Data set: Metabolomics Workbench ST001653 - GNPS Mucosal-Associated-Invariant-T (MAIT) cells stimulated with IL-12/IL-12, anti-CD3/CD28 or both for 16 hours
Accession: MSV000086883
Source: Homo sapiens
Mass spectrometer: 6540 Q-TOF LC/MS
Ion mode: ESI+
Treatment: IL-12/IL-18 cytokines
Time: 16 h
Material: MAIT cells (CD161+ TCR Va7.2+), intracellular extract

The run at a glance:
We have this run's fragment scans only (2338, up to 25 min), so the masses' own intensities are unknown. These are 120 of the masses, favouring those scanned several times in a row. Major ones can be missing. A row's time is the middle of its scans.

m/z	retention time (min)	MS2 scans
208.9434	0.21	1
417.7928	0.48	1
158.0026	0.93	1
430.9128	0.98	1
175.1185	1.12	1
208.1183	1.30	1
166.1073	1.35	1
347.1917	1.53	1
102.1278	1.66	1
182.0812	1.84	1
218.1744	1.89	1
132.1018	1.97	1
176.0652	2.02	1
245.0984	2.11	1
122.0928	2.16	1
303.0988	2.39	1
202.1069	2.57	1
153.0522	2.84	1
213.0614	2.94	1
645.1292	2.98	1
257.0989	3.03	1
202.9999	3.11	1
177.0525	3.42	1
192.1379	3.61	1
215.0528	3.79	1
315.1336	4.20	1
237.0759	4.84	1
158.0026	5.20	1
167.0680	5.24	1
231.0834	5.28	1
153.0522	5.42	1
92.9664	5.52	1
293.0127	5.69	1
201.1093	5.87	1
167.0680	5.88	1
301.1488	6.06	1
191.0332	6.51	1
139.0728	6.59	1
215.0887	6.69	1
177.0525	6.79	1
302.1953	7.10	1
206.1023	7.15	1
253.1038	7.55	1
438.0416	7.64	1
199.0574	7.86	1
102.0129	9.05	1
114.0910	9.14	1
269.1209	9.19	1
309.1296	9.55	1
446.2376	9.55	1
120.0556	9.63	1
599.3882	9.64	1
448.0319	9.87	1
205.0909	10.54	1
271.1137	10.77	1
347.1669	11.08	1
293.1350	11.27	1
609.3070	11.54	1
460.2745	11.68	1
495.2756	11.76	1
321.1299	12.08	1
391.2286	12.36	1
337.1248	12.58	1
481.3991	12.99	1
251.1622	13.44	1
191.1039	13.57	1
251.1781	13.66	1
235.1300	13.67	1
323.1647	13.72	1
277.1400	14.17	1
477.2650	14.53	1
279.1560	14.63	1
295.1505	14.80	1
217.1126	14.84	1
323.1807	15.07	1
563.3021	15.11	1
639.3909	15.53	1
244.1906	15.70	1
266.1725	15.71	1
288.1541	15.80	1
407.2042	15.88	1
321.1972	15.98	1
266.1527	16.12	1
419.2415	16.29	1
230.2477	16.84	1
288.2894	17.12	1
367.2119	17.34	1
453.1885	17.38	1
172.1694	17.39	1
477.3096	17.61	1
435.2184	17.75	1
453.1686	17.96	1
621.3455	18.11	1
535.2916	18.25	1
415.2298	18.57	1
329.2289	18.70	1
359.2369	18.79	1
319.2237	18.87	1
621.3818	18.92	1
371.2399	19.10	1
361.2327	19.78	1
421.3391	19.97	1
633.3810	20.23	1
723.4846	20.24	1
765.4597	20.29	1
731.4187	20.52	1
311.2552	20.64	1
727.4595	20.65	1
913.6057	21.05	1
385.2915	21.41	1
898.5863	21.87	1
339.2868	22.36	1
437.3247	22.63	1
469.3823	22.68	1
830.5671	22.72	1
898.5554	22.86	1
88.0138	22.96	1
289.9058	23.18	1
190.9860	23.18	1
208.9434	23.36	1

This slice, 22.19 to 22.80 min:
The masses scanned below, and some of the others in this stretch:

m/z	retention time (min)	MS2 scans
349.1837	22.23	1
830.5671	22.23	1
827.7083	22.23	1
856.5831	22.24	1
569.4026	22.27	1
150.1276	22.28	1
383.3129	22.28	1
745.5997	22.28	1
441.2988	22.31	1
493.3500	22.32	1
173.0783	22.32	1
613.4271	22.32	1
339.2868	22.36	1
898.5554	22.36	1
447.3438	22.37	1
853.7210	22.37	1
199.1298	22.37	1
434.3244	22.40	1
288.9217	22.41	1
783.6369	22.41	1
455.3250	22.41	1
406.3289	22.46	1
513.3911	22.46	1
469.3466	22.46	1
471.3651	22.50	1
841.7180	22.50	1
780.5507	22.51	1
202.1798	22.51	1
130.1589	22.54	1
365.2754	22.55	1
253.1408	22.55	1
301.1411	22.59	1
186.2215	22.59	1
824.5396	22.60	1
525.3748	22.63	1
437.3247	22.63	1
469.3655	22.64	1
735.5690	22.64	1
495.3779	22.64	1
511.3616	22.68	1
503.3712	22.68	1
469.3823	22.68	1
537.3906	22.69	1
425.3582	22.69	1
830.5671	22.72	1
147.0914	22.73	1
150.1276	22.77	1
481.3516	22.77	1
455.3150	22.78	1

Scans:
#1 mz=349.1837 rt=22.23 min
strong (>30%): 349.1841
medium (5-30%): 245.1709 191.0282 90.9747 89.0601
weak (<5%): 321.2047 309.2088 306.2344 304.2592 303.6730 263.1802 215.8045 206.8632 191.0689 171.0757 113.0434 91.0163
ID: Formula: undetermined. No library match.

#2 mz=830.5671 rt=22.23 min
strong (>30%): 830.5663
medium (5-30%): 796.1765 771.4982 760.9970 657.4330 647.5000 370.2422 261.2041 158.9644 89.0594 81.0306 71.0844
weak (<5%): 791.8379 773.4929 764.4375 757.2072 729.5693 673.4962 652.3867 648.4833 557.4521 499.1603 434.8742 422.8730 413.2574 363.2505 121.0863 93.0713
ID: Best ion formula, uncertain: C46H82NNaO8P+.

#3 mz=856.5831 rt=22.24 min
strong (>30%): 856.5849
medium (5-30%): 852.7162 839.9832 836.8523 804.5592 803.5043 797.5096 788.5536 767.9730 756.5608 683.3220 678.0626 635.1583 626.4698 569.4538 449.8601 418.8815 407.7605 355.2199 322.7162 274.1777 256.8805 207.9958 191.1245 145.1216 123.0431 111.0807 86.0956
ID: Best ion formula, uncertain: C48H84NNaO8P+. This scan alone may not settle the call.

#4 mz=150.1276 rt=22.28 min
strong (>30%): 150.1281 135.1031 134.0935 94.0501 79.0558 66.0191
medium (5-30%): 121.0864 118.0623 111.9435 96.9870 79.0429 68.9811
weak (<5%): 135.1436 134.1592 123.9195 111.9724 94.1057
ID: Best ion formula, uncertain: C10H16N+. Much of the strong signal is not assigned to this ion.

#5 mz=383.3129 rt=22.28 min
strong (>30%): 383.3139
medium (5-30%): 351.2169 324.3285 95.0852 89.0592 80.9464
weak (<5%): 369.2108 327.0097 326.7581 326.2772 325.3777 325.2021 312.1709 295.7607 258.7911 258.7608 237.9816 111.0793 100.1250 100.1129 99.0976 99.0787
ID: Formula: undetermined. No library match.

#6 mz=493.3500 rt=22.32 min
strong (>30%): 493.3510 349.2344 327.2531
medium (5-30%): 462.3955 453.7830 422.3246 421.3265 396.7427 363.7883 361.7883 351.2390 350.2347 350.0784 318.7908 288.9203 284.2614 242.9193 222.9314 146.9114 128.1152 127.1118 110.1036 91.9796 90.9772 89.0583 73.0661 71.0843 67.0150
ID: Best ion formula, uncertain: C27H50NaO6+.

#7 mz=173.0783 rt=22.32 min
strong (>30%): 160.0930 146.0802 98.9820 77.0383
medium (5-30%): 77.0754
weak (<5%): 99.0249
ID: Formula: undetermined. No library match.

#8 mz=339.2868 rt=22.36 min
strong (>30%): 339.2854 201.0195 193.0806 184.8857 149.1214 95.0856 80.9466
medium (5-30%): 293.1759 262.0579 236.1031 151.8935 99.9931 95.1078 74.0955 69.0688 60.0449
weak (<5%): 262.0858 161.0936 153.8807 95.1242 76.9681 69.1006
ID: Formula: undetermined. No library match.

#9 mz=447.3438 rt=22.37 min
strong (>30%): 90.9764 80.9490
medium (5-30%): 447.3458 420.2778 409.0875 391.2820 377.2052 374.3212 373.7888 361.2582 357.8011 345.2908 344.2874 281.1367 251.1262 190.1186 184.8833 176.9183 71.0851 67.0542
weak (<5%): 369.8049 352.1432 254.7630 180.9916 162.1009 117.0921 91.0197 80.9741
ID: Mass differences fit C4H8 to 391.2820. Formula: undetermined. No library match.

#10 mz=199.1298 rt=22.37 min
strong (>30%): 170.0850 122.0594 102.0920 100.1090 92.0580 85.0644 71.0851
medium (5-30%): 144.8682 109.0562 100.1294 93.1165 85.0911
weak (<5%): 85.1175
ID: Formula: undetermined. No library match.

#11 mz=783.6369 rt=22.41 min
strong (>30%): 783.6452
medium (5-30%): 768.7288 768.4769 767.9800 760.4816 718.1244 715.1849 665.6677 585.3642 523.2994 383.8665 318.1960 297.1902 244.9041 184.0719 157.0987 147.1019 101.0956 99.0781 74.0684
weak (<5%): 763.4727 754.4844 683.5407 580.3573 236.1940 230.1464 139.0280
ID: Lipid: SM 40:3;O2 (C45H87N2O6P, [M+H]+). Sum composition; the individual chains are not resolved.
Peak assignments:
101.0956: C6H13O+
147.1019: C7H15O3+
683.5407: C43H74NO3P+•
783.6452: precursor

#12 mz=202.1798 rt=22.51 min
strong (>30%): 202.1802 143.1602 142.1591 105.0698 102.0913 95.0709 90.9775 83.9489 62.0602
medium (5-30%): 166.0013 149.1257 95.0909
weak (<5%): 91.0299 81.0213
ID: Best ion formula, uncertain: C11H24NO2+.

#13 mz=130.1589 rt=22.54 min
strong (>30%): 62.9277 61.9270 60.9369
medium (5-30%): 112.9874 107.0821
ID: Composition C8H20N+; not identified further. Possibly formed in the source. Much of the strong signal is not assigned to this ion.

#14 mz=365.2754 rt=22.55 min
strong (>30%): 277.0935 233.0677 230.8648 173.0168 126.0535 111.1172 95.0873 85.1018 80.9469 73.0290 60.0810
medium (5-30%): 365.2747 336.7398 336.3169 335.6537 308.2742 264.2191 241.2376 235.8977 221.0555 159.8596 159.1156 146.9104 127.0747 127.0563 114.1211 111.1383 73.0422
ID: Formula: undetermined. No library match.

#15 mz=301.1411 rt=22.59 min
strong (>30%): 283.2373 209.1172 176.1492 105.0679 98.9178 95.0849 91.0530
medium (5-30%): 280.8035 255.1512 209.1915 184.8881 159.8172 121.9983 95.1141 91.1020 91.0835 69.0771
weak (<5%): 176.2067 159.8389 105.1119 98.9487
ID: Best ion formula, uncertain: C16H22NaO4+.

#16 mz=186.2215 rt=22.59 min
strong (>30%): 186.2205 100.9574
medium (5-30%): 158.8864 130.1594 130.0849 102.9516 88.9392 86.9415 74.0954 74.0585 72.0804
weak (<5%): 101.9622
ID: Composition C12H28N+; not identified further. Much of the strong signal is not assigned to this ion.

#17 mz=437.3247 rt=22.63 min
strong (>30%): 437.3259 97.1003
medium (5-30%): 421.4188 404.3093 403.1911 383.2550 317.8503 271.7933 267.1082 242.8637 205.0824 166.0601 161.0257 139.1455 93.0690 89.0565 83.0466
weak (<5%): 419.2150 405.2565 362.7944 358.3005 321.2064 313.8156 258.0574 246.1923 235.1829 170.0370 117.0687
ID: Formula: undetermined. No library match.

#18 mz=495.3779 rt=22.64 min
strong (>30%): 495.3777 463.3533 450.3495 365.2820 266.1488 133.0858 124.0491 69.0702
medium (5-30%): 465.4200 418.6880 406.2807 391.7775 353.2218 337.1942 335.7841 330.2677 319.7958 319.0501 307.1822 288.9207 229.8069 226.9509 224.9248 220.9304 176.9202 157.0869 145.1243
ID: Mass differences fit CH4O to 463.3533. Formula: undetermined. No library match.

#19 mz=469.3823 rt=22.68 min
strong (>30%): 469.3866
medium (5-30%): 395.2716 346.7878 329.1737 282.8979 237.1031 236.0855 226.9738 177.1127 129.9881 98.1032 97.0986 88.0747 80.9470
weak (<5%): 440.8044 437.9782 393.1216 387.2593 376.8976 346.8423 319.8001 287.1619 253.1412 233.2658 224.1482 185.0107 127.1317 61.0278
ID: Formula: undetermined. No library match.

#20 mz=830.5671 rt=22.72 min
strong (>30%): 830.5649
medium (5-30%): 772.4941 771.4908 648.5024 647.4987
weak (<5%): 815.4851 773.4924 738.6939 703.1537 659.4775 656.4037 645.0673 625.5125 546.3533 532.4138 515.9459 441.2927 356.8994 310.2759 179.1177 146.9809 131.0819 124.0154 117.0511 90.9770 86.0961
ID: Probably PC 38:5, C46H82NO8P, as [M+Na]+.
Peak assignments:
86.0961: C5H12N+
146.9809: C2H5NaO4P+
656.4037: C36H60NNaO6P+
771.4908: C43H73NaO8P+ (C3H9N lost)
830.5649: precursor

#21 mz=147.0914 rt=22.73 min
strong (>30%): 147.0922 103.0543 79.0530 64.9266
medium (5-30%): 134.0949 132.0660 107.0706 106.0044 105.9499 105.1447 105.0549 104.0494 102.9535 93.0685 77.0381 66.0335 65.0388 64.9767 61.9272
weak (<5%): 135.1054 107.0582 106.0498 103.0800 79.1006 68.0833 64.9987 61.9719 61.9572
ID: Tentatively Dimethylbenzimidazole, Cc1cc2nc[nH]c2cc1C (C9H10N2, [M+H]+).

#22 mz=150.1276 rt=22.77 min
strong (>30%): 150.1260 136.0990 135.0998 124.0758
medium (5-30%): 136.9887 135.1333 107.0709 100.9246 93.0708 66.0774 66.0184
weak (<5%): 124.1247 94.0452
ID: Formula: undetermined. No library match.

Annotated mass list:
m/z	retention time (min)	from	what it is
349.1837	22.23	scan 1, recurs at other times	unknown (perhaps background, or a peak's tail)
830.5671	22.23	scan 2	tentatively C46H82NNaO8P+
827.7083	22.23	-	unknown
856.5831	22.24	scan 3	tentatively C48H84NNaO8P+
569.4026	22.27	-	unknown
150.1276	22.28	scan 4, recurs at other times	tentatively C10H16N+ (the spectrum may be mixed) (perhaps background, or a peak's tail)
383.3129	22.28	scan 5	unknown
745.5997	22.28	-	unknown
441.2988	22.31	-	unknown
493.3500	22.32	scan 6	tentatively C27H50NaO6+
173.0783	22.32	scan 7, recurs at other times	unknown (perhaps background, or a peak's tail)
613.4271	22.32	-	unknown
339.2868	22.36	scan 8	unknown
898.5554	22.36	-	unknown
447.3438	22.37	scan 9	unknown
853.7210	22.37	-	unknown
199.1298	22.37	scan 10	unknown
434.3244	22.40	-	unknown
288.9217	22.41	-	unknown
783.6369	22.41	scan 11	SM 40:3;O2, C45H87N2O6P [M+H]+
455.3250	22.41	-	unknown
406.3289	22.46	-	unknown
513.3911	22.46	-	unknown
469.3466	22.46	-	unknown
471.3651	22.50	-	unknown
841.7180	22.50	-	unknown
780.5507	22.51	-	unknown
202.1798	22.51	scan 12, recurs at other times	tentatively C11H24NO2+ (perhaps background, or a peak's tail)
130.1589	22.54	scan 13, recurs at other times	probably C8H20N+ (the spectrum may be mixed) (perhaps background, or a peak's tail)
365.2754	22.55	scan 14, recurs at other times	unknown (perhaps background, or a peak's tail)
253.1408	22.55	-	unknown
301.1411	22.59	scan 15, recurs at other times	tentatively C16H22NaO4+ (perhaps background, or a peak's tail)
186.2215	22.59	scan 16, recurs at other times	probably C12H28N+ (the spectrum may be mixed) (perhaps background, or a peak's tail)
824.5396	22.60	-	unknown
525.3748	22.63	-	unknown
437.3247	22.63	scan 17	unknown
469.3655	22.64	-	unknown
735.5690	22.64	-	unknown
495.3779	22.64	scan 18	unknown
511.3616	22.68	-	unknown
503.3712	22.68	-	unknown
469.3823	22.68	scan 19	unknown
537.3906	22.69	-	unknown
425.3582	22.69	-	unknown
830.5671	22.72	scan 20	likely PC 38:5, C46H82NO8P [M+Na]+
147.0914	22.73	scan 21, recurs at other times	tentatively Dimethylbenzimidazole, C9H10N2 [M+H]+ (perhaps background, or a peak's tail)
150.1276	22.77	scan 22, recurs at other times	unknown (perhaps background, or a peak's tail)
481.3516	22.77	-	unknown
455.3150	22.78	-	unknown